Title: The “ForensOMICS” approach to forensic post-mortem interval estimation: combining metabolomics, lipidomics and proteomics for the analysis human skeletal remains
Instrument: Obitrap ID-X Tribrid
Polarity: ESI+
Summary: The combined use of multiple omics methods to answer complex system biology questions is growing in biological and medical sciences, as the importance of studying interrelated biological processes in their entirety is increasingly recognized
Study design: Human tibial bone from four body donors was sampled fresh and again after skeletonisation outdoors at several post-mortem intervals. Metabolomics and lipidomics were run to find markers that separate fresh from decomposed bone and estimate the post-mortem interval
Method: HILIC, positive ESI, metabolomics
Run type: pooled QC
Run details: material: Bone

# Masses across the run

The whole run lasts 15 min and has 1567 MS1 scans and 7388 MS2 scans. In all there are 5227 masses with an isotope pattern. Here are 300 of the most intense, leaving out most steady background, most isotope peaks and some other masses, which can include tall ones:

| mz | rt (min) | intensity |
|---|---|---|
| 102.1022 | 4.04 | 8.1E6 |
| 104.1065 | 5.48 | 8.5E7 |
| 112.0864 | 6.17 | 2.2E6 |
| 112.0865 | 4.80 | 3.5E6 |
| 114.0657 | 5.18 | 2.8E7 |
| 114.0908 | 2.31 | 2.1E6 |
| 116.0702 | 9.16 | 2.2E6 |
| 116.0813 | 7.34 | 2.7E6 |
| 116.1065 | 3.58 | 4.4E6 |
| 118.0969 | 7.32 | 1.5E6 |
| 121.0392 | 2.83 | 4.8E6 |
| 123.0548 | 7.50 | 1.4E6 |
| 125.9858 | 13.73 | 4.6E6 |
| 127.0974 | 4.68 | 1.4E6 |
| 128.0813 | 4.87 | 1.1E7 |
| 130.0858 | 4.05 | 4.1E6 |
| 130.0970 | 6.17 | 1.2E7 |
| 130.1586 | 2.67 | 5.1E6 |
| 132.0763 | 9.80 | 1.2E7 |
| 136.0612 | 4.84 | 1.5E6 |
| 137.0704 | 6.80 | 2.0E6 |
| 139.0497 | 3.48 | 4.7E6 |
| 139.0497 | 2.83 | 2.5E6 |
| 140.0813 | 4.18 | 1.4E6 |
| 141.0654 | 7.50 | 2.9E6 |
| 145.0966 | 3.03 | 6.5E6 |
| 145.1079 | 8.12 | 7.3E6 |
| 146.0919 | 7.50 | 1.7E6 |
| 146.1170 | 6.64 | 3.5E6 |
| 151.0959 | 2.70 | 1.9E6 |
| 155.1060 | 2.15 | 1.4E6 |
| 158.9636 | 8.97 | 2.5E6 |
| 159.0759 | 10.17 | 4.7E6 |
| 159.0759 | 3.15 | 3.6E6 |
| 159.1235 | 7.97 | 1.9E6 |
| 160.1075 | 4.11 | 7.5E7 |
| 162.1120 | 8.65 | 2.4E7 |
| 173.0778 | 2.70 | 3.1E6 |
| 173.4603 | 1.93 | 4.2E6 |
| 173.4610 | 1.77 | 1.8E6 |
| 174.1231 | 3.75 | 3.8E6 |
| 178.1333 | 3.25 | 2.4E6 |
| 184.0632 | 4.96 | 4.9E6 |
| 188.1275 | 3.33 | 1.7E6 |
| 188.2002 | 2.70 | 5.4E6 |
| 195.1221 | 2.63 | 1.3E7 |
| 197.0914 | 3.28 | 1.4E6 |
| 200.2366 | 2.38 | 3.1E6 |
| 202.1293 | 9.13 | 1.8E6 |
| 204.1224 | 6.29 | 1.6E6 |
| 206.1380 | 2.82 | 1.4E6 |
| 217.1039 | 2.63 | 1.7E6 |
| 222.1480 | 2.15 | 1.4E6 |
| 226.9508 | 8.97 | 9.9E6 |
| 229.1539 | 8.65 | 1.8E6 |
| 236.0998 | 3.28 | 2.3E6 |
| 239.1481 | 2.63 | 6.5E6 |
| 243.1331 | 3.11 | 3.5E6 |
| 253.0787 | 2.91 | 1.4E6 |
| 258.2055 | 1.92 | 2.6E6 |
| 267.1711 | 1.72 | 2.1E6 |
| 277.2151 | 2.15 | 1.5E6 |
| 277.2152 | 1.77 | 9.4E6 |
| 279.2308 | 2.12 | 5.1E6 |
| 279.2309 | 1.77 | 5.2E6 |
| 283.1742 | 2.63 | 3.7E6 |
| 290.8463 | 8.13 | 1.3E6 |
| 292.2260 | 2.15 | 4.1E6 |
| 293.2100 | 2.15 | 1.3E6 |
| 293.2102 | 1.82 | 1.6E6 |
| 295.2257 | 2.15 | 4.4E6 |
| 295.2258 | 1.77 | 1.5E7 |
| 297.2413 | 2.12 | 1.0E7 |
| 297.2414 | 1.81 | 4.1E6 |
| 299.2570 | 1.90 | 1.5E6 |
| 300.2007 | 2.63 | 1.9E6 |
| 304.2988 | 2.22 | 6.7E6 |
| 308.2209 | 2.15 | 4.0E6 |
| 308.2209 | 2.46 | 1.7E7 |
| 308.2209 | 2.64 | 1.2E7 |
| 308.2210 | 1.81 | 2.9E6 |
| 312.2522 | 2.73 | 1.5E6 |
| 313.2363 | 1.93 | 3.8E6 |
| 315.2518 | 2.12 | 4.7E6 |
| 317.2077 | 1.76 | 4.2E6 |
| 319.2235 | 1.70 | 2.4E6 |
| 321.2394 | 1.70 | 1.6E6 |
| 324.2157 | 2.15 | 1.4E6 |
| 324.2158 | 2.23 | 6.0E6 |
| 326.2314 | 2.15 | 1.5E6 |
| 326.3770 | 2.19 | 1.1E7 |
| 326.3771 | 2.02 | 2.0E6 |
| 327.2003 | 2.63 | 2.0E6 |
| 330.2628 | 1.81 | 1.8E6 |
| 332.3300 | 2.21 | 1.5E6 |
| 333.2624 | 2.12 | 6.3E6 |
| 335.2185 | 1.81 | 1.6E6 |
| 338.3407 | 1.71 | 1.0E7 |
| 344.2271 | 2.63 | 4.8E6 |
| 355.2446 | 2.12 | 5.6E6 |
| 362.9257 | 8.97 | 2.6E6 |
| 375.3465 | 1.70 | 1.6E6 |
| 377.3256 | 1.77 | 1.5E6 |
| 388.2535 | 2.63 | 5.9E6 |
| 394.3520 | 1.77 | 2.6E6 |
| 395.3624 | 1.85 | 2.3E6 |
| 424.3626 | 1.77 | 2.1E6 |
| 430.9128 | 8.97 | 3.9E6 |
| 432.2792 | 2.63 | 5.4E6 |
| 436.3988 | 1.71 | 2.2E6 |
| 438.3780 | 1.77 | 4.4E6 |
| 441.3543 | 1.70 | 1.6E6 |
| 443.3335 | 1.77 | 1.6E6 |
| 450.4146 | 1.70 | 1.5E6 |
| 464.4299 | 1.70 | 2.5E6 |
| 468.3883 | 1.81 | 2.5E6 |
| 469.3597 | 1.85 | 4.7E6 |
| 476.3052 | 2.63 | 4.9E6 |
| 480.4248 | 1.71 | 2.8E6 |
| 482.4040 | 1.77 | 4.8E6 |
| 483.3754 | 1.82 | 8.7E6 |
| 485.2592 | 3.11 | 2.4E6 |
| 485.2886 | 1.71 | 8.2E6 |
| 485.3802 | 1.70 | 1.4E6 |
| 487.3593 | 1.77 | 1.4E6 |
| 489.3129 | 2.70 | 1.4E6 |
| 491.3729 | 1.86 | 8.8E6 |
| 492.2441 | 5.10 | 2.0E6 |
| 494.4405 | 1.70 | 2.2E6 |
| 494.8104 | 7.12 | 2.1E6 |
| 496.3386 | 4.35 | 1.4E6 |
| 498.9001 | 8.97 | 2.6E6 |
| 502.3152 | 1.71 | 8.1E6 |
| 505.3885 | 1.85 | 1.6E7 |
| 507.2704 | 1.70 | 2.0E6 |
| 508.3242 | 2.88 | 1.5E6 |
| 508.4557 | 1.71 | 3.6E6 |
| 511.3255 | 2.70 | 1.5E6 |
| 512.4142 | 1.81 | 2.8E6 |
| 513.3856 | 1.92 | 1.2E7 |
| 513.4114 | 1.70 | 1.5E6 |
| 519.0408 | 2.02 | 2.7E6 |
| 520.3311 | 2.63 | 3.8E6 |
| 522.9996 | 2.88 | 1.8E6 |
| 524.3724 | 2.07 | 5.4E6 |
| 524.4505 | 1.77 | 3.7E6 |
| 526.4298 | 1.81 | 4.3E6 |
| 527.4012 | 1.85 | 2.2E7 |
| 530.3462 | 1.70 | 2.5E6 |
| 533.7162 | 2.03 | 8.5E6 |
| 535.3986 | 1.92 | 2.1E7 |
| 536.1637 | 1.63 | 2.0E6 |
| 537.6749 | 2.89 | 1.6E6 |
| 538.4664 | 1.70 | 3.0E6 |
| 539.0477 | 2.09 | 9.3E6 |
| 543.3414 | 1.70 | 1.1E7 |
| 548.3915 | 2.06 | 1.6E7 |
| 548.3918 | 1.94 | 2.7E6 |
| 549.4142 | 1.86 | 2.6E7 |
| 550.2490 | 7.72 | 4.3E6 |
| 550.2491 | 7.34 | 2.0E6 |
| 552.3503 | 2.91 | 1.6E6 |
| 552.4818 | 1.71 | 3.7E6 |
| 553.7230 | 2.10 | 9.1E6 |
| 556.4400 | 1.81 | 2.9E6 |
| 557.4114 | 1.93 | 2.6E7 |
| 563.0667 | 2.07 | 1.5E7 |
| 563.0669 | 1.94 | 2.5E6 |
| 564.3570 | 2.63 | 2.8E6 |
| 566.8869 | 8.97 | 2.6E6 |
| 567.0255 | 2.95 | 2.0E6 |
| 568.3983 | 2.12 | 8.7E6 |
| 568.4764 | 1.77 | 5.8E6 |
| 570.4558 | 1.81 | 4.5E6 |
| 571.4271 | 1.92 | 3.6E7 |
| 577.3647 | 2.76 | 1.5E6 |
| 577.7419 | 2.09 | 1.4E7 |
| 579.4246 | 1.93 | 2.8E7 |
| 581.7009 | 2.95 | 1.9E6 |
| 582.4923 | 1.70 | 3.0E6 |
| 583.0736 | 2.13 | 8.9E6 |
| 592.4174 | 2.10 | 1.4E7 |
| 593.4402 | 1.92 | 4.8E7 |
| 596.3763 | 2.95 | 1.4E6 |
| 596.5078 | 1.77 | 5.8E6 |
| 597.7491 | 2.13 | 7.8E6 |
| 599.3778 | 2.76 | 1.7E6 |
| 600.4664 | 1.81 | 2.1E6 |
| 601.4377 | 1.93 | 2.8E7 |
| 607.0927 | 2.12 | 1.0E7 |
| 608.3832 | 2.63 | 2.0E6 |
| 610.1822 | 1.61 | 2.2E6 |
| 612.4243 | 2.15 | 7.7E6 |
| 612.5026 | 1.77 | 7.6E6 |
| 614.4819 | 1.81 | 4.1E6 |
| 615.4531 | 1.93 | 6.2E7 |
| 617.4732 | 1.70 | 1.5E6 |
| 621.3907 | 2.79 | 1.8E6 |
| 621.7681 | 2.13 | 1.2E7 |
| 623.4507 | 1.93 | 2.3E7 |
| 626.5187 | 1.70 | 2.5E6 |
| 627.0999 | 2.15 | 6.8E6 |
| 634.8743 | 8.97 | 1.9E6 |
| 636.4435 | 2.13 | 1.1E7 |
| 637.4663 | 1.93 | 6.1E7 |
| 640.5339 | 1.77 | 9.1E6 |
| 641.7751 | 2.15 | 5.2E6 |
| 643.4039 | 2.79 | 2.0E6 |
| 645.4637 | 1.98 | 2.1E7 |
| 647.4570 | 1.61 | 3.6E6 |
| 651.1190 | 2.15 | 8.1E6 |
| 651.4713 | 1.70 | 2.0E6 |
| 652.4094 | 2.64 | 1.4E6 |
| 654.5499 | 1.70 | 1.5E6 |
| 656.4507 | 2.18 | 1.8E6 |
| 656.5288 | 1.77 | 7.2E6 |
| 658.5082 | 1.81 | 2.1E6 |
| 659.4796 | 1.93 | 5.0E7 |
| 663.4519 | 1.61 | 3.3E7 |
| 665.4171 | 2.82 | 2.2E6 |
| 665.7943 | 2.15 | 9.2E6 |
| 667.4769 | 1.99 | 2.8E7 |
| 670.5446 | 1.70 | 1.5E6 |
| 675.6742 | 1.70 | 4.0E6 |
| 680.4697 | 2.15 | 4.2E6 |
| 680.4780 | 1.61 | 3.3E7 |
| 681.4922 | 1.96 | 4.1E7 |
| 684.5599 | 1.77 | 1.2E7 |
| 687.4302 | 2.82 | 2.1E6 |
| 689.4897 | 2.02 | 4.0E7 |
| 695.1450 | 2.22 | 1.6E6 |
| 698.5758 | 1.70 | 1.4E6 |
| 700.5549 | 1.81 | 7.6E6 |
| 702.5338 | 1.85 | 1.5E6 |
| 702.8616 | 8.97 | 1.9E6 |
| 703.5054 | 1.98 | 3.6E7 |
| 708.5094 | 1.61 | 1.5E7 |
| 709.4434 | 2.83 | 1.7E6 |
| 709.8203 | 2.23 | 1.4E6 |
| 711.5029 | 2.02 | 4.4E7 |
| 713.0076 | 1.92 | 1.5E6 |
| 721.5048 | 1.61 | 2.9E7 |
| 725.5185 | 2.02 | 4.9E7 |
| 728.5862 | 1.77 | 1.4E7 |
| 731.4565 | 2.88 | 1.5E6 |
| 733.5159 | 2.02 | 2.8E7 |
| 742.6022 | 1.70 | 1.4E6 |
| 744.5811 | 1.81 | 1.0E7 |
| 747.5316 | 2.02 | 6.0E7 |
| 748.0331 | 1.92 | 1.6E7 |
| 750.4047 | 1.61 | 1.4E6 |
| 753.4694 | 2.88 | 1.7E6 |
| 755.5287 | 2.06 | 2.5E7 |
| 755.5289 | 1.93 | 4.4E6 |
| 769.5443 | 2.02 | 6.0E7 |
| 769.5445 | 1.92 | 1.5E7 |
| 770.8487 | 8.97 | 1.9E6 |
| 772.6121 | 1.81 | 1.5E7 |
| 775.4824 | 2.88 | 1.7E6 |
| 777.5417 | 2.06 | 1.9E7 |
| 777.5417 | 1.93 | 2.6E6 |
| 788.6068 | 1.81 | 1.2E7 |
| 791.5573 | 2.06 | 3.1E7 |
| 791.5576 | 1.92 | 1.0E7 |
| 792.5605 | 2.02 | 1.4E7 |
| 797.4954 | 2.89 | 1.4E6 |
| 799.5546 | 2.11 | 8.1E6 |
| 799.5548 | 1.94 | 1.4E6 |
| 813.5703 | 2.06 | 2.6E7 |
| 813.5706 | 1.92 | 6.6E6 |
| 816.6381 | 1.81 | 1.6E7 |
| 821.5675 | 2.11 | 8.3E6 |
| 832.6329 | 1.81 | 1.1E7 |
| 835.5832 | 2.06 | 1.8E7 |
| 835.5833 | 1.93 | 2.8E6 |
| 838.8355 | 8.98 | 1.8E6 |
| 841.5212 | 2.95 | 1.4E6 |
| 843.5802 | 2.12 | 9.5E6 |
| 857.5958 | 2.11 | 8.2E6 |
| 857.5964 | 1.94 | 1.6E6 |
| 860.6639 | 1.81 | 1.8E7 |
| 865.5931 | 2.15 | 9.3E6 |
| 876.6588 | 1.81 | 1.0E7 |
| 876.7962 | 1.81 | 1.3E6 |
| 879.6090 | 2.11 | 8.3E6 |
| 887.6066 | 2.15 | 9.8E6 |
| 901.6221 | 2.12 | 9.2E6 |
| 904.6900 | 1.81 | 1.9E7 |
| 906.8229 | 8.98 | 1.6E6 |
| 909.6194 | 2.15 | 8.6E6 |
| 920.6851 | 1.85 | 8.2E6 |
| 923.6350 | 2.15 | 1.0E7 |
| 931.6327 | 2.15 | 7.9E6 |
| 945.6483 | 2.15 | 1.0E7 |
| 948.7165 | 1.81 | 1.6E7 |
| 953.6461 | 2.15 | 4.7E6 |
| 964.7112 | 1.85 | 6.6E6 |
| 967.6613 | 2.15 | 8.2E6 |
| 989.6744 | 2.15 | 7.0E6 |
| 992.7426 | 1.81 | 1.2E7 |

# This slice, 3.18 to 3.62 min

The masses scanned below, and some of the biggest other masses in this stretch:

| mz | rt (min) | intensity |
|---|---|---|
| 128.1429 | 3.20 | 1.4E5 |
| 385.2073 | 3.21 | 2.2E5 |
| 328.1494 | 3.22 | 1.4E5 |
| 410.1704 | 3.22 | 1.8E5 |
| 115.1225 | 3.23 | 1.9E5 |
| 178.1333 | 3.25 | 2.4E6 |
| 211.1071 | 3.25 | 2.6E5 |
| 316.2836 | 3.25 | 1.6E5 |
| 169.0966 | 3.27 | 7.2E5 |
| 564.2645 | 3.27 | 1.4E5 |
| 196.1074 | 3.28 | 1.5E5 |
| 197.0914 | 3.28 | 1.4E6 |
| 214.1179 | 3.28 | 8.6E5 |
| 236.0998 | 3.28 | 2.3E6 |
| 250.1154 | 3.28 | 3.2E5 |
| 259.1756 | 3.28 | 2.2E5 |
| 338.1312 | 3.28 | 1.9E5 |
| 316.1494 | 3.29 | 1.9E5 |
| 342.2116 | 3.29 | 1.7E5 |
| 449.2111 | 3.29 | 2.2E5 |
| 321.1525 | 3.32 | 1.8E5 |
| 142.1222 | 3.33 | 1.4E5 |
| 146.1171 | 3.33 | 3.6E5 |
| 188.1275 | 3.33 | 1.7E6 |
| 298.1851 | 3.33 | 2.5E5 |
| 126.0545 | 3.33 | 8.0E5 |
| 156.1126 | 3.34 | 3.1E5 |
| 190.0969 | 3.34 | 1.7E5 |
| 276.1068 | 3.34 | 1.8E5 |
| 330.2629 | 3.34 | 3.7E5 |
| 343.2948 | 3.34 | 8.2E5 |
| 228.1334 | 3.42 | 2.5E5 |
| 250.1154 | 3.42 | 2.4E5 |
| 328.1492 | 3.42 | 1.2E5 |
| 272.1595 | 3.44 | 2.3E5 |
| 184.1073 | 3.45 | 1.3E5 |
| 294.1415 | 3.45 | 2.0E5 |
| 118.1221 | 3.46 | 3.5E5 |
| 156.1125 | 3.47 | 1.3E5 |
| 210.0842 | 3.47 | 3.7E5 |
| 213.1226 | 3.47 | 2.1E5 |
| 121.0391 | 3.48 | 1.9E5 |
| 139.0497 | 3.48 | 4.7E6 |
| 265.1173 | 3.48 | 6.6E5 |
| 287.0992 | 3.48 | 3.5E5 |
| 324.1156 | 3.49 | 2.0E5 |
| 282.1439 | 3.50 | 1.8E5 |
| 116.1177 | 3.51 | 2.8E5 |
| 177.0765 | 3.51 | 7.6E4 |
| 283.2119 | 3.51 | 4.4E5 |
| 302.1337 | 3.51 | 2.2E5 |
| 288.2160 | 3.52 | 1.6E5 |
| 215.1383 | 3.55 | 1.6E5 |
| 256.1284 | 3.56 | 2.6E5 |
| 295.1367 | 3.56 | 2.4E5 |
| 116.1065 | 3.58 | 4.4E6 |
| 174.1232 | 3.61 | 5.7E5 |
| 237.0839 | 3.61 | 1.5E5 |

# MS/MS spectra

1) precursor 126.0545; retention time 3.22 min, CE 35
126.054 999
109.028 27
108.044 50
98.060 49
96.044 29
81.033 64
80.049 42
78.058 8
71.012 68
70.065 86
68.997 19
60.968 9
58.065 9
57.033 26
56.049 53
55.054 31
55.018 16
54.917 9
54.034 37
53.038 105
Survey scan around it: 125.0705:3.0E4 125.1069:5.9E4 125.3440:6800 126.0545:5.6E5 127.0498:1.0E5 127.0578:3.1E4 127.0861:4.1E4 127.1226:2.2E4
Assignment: Composition C6H8NO2+; not identified further. Estimated probability 1.00.
Assigned peaks: m/z 126.054 C6H8NO2+ (precursor) | m/z 109.028 C6H5O2+ | m/z 108.044 C6H6NO+ | m/z 98.060 C5H8NO+ | m/z 96.044 C5H6NO+ | m/z 81.033 C5H5O+ | m/z 80.049 C5H6N+ | m/z 71.012 C3H3O2+ | m/z 70.065 C4H8N+ | m/z 68.997 C3HO2+ | m/z 57.033 C3H5O+ | m/z 56.049 C3H6N+ | m/z 55.054 C4H7+ | m/z 55.018 C3H3O+ | m/z 54.034 C3H4N+ | m/z 53.038 C4H5+

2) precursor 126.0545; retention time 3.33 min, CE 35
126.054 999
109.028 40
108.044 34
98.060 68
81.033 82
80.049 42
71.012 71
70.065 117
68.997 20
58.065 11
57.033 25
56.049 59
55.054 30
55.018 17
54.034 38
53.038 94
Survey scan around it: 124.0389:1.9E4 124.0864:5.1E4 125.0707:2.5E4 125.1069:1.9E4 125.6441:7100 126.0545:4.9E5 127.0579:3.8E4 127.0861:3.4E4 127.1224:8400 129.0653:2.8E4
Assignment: Composition C6H8NO2+; not identified further. Estimated probability 1.00.
Assigned peaks: m/z 126.054 C6H8NO2+ (precursor) | m/z 109.028 C6H5O2+ | m/z 108.044 C6H6NO+ | m/z 98.060 C5H8NO+ | m/z 81.033 C5H5O+ | m/z 80.049 C5H6N+ | m/z 71.012 C3H3O2+ | m/z 70.065 C4H8N+ | m/z 68.997 C3HO2+ | m/z 57.033 C3H5O+ | m/z 56.049 C3H6N+ | m/z 55.054 C4H7+ | m/z 55.018 C3H3O+ | m/z 54.034 C3H4N+ | m/z 53.038 C4H5+

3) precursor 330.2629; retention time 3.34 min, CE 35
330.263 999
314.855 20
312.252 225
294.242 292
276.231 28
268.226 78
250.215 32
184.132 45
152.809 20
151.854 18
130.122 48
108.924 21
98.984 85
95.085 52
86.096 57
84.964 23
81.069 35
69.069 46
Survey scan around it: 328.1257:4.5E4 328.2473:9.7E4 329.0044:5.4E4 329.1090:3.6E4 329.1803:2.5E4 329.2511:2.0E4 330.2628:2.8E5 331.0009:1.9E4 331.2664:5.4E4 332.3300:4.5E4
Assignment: C18H36NO4+; most likely C18H35NO4 as [M+H]+. No structure assigned. Estimated probability 0.75.
Assigned peaks: m/z 330.263 C18H36NO4+ (precursor) | m/z 312.252 C18H34NO3+ | m/z 294.242 C18H32NO2+ | m/z 276.231 C18H30NO+ | m/z 268.226 C16H30NO2+ | m/z 250.215 C16H28NO+ | m/z 184.132 C10H18NO2+ | m/z 130.122 C7H16NO+ | m/z 95.085 C7H11+ | m/z 86.096 C5H12N+ | m/z 81.069 C6H9+ | m/z 69.069 C5H9+

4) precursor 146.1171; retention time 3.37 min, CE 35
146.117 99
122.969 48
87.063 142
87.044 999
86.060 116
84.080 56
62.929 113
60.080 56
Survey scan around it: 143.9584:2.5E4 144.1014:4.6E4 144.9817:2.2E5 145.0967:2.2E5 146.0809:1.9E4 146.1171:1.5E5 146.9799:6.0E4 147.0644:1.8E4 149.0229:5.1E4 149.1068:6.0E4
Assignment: Composition C7H16NO2+; not identified further. Estimated probability 1.00.
Assigned peaks: m/z 146.117 C7H16NO2+ (precursor) | m/z 87.044 C4H7O2+ | m/z 86.060 C4H8NO+ | m/z 84.080 C5H10N+ | m/z 60.080 C3H10N+

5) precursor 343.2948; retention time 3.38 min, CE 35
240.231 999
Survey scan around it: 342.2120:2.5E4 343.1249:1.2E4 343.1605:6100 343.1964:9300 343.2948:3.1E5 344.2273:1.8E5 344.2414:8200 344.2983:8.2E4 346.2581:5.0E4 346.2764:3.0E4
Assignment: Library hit: Lauramidopropyl betaine; C19H39N2O3; [M]+; CCCCCCCCCCCC(=O)NCCC[N+](C)(C)CC(=O)O. Chain, branch and double-bond positions are not determined.
Assigned peaks: m/z 240.231 C15H30NO+

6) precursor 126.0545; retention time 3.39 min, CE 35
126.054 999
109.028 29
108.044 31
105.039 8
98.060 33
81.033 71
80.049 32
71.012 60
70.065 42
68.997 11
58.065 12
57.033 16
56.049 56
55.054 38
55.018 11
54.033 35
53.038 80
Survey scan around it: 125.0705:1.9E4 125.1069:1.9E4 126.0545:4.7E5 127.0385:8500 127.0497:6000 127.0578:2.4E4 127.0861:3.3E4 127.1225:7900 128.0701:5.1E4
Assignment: Composition C6H8NO2+; not identified further. Estimated probability 1.00.
Assigned peaks: m/z 126.054 C6H8NO2+ (precursor) | m/z 109.028 C6H5O2+ | m/z 108.044 C6H6NO+ | m/z 98.060 C5H8NO+ | m/z 81.033 C5H5O+ | m/z 80.049 C5H6N+ | m/z 71.012 C3H3O2+ | m/z 70.065 C4H8N+ | m/z 68.997 C3HO2+ | m/z 57.033 C3H5O+ | m/z 56.049 C3H6N+ | m/z 55.054 C4H7+ | m/z 55.018 C3H3O+ | m/z 54.033 C3H4N+ | m/z 53.038 C4H5+

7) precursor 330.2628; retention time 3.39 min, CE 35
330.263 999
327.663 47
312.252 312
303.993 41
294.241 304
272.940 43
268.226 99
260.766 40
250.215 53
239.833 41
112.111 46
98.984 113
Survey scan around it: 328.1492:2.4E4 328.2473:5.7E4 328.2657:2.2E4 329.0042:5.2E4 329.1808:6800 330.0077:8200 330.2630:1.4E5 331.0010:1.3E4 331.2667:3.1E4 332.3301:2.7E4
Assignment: Composition C18H36NO4+; not identified further. Estimated probability 0.97.
Assigned peaks: m/z 330.263 C18H36NO4+ (precursor) | m/z 312.252 C18H34NO3+ | m/z 294.241 C18H32NO2+ | m/z 268.226 C16H30NO2+ | m/z 250.215 C16H28NO+ | m/z 112.111 C7H14N+

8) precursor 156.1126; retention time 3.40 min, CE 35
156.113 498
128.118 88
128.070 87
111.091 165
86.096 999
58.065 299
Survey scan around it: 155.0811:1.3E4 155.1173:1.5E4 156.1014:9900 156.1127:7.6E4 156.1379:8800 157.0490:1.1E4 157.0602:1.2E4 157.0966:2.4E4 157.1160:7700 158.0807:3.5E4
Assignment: C7H14N3O+; most likely C7H13N3O as [M+H]+. No structure assigned. Estimated probability 0.98.
Assigned peaks: m/z 156.113 C7H14N3O+ (precursor) | m/z 128.118 C6H14N3+ | m/z 111.091 C6H11N2+ | m/z 86.096 C5H12N+ | m/z 58.065 C3H8N+

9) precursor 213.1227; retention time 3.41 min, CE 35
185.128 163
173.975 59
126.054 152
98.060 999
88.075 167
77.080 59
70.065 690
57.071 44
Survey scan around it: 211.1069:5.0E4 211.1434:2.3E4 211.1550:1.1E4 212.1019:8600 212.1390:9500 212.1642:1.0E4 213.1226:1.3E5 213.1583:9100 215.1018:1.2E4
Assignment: C10H17N2O3+; most likely C10H16N2O3 as [M+H]+. No structure assigned. Estimated probability 0.97.
Assigned peaks: m/z 185.128 C9H17N2O2+ | m/z 126.054 C6H8NO2+ | m/z 98.060 C5H8NO+ | m/z 88.075 C4H10NO+ | m/z 70.065 C4H8N+
Structure candidates for C10H16N2O3 [M+H]+, most likely first: 2-(morpholine-4-carbonyl)pyrrolidine-1-carbaldehyde, O=CN1CCCC1C(=O)N1CCOCC1 31% | none of these 69%

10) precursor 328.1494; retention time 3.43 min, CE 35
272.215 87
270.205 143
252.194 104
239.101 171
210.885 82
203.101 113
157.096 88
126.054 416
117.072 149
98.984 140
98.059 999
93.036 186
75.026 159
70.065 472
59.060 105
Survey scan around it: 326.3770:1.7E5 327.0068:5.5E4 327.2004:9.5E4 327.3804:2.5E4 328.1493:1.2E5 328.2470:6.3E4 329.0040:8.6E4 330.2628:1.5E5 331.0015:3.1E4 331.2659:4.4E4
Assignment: C14H22N3O6+; most likely C14H21N3O6 as [M+H]+. No structure assigned. Estimated probability 0.95.
Assigned peaks: m/z 239.101 C11H15N2O4+ | m/z 203.101 C8H15N2O4+ | m/z 157.096 C7H13N2O2+ | m/z 126.054 C6H8NO2+ | m/z 98.059 C5H8NO+ | m/z 70.065 C4H8N+ | m/z 59.060 C2H7N2+
Structure candidates for C14H21N3O6 [M+H]+, most likely first: CC(NC(=O)C1CC(O)CN1C(=O)C1CCCN1C=O)C(=O)O (in silico) 22% | none of these 78%

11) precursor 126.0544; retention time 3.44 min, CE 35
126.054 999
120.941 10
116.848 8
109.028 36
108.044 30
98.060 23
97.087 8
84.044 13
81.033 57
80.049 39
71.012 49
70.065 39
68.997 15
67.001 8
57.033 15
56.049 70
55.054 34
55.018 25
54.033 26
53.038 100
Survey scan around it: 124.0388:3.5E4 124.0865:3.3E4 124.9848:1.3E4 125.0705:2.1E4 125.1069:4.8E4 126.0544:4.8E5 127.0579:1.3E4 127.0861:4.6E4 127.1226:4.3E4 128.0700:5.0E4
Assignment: Composition C6H8NO2+; not identified further. Estimated probability 1.00.
Assigned peaks: m/z 126.054 C6H8NO2+ (precursor) | m/z 109.028 C6H5O2+ | m/z 108.044 C6H6NO+ | m/z 98.060 C5H8NO+ | m/z 84.044 C4H6NO+ | m/z 81.033 C5H5O+ | m/z 80.049 C5H6N+ | m/z 71.012 C3H3O2+ | m/z 70.065 C4H8N+ | m/z 68.997 C3HO2+ | m/z 57.033 C3H5O+ | m/z 56.049 C3H6N+ | m/z 55.054 C4H7+ | m/z 55.018 C3H3O+ | m/z 54.033 C3H4N+ | m/z 53.038 C4H5+

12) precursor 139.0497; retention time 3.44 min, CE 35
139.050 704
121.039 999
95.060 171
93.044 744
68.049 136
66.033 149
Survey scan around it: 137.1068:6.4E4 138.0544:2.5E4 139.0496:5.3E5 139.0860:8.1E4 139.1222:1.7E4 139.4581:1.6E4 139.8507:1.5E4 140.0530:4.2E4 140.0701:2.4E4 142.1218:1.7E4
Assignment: Putatively Urocanic acid (C6H6N2O2, [M+H]+): [nH]1cncc1C=CC(=O)O.
Assigned peaks: m/z 139.050 C6H7N2O2+ (precursor) | m/z 121.039 C6H5N2O+ | m/z 95.060 C5H7N2+ | m/z 93.044 C5H5N2+ | m/z 68.049 C4H6N+ | m/z 66.033 C4H4N+

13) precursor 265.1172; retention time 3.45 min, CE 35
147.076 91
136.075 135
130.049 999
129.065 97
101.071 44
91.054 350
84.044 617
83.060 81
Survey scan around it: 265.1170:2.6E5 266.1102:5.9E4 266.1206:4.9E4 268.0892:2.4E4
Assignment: [M+H]+, C13H16N2O4, N=C(O)CCC(N=C(O)Cc1ccccc1)C(=O)O, Phenylacetylglutamine [level 2].
Assigned peaks: m/z 147.076 C5H11N2O3+ | m/z 136.075 C8H10NO+ | m/z 130.049 C5H8NO3+ | m/z 129.065 C5H9N2O2+ | m/z 101.071 C4H9N2O+ | m/z 91.054 C7H7+ benzyl/tropylium | m/z 84.044 C4H6NO+ | m/z 83.060 C4H7N2+

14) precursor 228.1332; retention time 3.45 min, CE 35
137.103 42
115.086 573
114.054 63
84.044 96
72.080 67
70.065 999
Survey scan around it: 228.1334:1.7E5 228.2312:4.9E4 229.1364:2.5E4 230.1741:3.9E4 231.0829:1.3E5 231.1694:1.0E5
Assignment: C10H18N3O3+; most likely C10H17N3O3 as [M+H]+. No structure assigned. Estimated probability 0.97.
Assigned peaks: m/z 115.086 C5H11N2O+ | m/z 114.054 C5H8NO2+ | m/z 84.044 C4H6NO+ | m/z 72.080 C4H10N+ | m/z 70.065 C4H8N+
Structure candidates for C10H17N3O3 [M+H]+, most likely first: 1-[2-(propanoylamino)acetyl]pyrrolidine-2-carboxamide, CCC(=O)NCC(=O)N1CCCC1C(N)=O 51% | none of these 49%

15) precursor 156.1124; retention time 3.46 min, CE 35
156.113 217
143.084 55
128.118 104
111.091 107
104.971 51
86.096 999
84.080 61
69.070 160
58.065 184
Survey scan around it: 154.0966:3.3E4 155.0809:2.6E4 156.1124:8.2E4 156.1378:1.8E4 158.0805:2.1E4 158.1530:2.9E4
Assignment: C7H14N3O+; most likely C7H13N3O as [M+H]+. No structure assigned. Estimated probability 0.95.
Assigned peaks: m/z 156.113 C7H14N3O+ (precursor) | m/z 128.118 C6H14N3+ | m/z 111.091 C6H11N2+ | m/z 86.096 C5H12N+ | m/z 84.080 C5H10N+ | m/z 69.070 C5H9+ | m/z 58.065 C3H8N+
Structure candidates for C7H13N3O [M+H]+, most likely first: 2-amino-4-butan-2-yl-1,4-dihydroimidazol-5-one, CCC(C)C1N=C(N)NC1=O 12% | none of these 88%

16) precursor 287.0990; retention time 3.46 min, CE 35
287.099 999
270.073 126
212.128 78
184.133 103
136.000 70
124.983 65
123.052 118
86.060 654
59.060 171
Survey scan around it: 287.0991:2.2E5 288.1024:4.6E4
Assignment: Comes out with scan 13, and the two masses fit one molecule, C13H16N2O4, as [M+H]+ there and [M+Na]+ here. [M+Na]+ of C13H16N2O4; best candidate, uncertain: Phenylacetylglutamine, NC(=O)CCC(NC(=O)Cc1ccccc1)C(=O)O. Estimated probability 0.64.
Assigned peaks: m/z 287.099 C13H16N2NaO4+ (precursor) | m/z 270.073 C13H13NNaO4+ | m/z 136.000 C4H3NNaO3+ | m/z 124.983 C3H2NaO4+ | m/z 123.052 C4H8N2NaO+ | m/z 86.060 C4H8NO+ | m/z 59.060 C2H7N2+
Structure candidates for C13H16N2O4 [M+Na]+, most likely first: Phenylacetylglutamine, NC(=O)CCC(NC(=O)Cc1ccccc1)C(=O)O 64% | none of these 36%

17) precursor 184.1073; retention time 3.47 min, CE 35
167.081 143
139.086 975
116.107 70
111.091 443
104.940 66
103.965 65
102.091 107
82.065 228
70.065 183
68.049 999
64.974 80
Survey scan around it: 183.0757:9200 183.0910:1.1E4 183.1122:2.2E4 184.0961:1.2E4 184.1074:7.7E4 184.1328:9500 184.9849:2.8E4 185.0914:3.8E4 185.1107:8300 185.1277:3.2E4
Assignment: C8H14N3O2+; most likely C8H13N3O2 as [M+H]+. No structure assigned. Estimated probability 0.96.
Assigned peaks: m/z 167.081 C8H11N2O2+ | m/z 139.086 C7H11N2O+ | m/z 116.107 C6H14NO+ | m/z 111.091 C6H11N2+ | m/z 102.091 C5H12NO+ | m/z 82.065 C5H8N+ | m/z 70.065 C4H8N+ | m/z 68.049 C4H6N+

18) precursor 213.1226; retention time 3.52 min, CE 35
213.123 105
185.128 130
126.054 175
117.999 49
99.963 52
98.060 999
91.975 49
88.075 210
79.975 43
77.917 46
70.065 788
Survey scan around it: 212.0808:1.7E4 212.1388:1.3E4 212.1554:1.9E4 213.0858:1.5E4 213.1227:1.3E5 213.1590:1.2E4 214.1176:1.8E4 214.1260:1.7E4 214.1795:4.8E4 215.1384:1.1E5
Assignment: C10H17N2O3+; most likely C10H16N2O3 as [M+H]+. No structure assigned. Estimated probability 0.97.
Assigned peaks: m/z 213.123 C10H17N2O3+ (precursor) | m/z 185.128 C9H17N2O2+ | m/z 126.054 C6H8NO2+ | m/z 98.060 C5H8NO+ | m/z 88.075 C4H10NO+ | m/z 70.065 C4H8N+
Structure candidates for C10H16N2O3 [M+H]+, most likely first: 2-(morpholine-4-carbonyl)pyrrolidine-1-carbaldehyde, O=CN1CCCC1C(=O)N1CCOCC1 31% | none of these 69%

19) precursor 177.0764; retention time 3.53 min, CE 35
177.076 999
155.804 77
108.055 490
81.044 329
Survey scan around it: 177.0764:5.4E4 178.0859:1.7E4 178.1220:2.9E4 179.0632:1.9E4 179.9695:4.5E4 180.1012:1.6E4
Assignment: Composition C8H9N4O+; not identified further. Estimated probability 0.99.
Assigned peaks: m/z 177.076 C8H9N4O+ (precursor) | m/z 108.055 C5H6N3+ | m/z 81.044 C4H5N2+

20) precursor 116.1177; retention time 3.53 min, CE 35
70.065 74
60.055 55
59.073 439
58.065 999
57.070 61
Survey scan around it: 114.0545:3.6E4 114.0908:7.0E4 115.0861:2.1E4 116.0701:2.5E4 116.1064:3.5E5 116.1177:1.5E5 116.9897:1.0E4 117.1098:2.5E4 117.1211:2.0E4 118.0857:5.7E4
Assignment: Composition C5H14N3+; not identified further. Estimated probability 0.99.
Assigned peaks: m/z 70.065 C4H8N+ | m/z 58.065 C3H8N+ | m/z 57.070 C4H9+

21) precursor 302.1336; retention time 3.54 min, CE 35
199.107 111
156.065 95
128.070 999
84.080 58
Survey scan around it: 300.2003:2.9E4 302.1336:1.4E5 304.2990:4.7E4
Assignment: C12H20N3O6+; most likely C12H19N3O6 as [M+H]+. No structure assigned. Estimated probability 0.99.
Assigned peaks: m/z 199.107 C9H15N2O3+ | m/z 156.065 C7H10NO3+ | m/z 128.070 C6H10NO2+ | m/z 84.080 C5H10N+
Structure candidates for C12H19N3O6 [M+H]+, most likely first: COC(=O)N1CCCC1C(=O)NC(C)C(=O)NCC(=O)O (in silico) 21% | none of these 79%

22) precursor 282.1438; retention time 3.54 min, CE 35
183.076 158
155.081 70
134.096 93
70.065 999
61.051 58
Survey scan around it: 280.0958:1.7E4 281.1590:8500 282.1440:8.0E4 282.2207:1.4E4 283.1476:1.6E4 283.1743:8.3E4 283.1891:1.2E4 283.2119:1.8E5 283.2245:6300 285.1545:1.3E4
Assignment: Tentative composition C13H20N3O4+. Estimated probability 0.78.
Assigned peaks: m/z 183.076 C8H11N2O3+ | m/z 155.081 C7H11N2O2+ | m/z 134.096 C9H12N+ | m/z 70.065 C4H8N+

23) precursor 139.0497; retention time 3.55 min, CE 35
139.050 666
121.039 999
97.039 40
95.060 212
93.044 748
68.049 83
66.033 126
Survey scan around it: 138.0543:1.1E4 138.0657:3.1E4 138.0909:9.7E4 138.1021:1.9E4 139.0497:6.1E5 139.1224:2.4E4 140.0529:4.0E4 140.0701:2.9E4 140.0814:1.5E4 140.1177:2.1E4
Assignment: Putatively Urocanic acid (C6H6N2O2, [M+H]+): O=C(O)C=Cc1cnc[nH]1.
Assigned peaks: m/z 139.050 C6H7N2O2+ (precursor) | m/z 121.039 C6H5N2O+ | m/z 97.039 C4H5N2O+ | m/z 95.060 C5H7N2+ | m/z 93.044 C5H5N2+ | m/z 68.049 C4H6N+ | m/z 66.033 C4H4N+

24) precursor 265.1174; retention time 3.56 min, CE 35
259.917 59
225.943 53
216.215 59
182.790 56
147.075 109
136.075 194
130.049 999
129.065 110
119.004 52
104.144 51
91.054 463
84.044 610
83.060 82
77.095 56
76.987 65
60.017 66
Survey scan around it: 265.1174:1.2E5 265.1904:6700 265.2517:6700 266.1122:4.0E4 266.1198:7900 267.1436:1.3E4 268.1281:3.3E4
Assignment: Level 2: Phenylacetylglutamine | C13H16N2O4 | [M+H]+ | N=C(O)CCC(N=C(O)Cc1ccccc1)C(=O)O.
Assigned peaks: m/z 147.075 C5H11N2O3+ | m/z 136.075 C8H10NO+ | m/z 130.049 C5H8NO3+ | m/z 129.065 C5H9N2O2+ | m/z 91.054 C7H7+ benzyl/tropylium | m/z 84.044 C4H6NO+ | m/z 83.060 C4H7N2+

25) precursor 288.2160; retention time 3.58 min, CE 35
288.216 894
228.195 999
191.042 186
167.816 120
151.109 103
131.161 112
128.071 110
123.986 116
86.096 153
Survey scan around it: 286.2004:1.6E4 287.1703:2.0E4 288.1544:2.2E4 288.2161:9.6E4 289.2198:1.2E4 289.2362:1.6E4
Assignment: Composition C15H30NO4+; not identified further. Estimated probability 0.98.
Assigned peaks: m/z 288.216 C15H30NO4+ (precursor) | m/z 228.195 C13H26NO2+ | m/z 128.071 C6H10NO2+ | m/z 86.096 C5H12N+

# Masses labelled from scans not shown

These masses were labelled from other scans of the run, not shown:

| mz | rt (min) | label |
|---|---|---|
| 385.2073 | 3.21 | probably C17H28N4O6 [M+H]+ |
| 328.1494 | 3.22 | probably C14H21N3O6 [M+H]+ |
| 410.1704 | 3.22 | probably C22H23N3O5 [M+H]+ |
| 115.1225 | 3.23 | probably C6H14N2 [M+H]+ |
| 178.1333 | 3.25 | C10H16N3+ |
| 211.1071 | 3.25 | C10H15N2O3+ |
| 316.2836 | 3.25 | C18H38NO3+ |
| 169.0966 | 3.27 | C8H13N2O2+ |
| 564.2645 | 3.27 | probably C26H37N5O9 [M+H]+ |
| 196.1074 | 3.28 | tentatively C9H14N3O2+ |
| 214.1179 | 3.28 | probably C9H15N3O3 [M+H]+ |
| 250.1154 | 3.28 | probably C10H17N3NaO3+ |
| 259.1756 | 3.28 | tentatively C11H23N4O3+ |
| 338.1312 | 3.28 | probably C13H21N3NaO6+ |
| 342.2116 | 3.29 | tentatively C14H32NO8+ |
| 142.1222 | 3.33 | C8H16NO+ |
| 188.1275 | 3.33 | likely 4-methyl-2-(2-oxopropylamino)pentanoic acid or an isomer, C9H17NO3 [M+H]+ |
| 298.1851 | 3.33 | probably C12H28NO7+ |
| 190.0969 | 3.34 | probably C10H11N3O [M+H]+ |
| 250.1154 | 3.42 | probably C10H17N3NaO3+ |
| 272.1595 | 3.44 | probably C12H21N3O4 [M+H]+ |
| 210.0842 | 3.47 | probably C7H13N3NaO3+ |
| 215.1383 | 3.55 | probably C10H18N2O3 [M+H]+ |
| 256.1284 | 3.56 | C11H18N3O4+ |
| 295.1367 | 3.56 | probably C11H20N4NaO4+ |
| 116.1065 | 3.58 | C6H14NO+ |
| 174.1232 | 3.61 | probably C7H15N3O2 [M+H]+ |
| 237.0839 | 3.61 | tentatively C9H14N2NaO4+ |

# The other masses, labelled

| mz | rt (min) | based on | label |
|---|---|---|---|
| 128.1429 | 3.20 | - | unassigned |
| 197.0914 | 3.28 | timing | probably [M+H-NH3]+ of the molecule that gives 214.1179 (C9H15N3O3) |
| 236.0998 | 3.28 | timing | probably [M+Na]+ of the molecule that gives 214.1179 (C9H15N3O3) |
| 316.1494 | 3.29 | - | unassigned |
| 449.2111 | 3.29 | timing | probably [2M+Na]+ of the molecule that gives 214.1179 (C9H15N3O3) |
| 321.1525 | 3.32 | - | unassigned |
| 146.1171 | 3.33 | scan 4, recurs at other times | C7H16NO2+ (perhaps background, or a peak's tail) |
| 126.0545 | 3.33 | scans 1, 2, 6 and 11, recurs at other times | C6H8NO2+ (perhaps background, or a peak's tail) |
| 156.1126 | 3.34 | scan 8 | probably C7H13N3O [M+H]+ |
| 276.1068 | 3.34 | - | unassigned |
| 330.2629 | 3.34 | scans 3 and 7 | probably C18H35NO4 [M+H]+ |
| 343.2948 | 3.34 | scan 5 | putatively Lauramidopropyl betaine or an isomer, C19H39N2O3 [M]+, usually a lab contaminant |
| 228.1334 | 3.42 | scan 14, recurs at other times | probably C10H17N3O3 [M+H]+ (perhaps background, or a peak's tail) |
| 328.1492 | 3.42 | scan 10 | probably C14H21N3O6 [M+H]+ |
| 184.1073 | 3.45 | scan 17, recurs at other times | probably C8H13N3O2 [M+H]+ (perhaps background, or a peak's tail) |
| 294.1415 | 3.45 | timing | probably [M+Na]+ of the molecule that gives 272.1595 (C12H21N3O4) |
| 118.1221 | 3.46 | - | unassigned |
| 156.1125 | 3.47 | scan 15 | probably C7H13N3O [M+H]+ |
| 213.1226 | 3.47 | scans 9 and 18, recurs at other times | probably C10H16N2O3 [M+H]+ (perhaps background, or a peak's tail) |
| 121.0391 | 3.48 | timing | probably [M+H-H2O]+ of the molecule that gives 139.0497 (putatively Urocanic acid) |
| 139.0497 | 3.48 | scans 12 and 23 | putatively Urocanic acid, C6H6N2O2 [M+H]+ |
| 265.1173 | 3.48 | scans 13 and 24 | putatively Phenylacetylglutamine, C13H16N2O4 [M+H]+ |
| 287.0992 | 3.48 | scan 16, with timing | probably [M+Na]+ of the molecule that gives 265.1173 (putatively Phenylacetylglutamine) |
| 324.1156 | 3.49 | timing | probably [M+Na]+ of the molecule that gives 302.1337 (C12H19N3O6) |
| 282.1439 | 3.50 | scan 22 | tentatively C13H20N3O4+ |
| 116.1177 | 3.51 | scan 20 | C5H14N3+ |
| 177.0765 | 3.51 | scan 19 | C8H9N4O+ |
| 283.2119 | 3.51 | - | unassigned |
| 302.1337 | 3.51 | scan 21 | probably C12H19N3O6 [M+H]+ |
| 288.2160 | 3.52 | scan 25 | C15H30NO4+ |

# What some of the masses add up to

- At 3.28 min, 4 masses probably come from one molecule, C9H15N3O3: 214.1179 [M+H]+, 236.0998 [M+Na]+, 449.2111 [2M+Na]+ and 197.0914 [M+H-NH3]+.
- At 3.44 min, 2 masses probably come from one molecule, C12H21N3O4: 272.1595 [M+H]+ and 294.1415 [M+Na]+.
- At 3.48 min, 2 masses probably come from one molecule, putatively Urocanic acid (C6H6N2O2): 139.0497 [M+H]+ and 121.0391 [M+H-H2O]+.
- At 3.48 min, 2 masses probably come from one molecule, putatively Phenylacetylglutamine (C13H16N2O4): 265.1173 [M+H]+ and 287.0992 [M+Na]+.
- At 3.51 min, 2 masses probably come from one molecule, C12H19N3O6: 302.1337 [M+H]+ and 324.1156 [M+Na]+.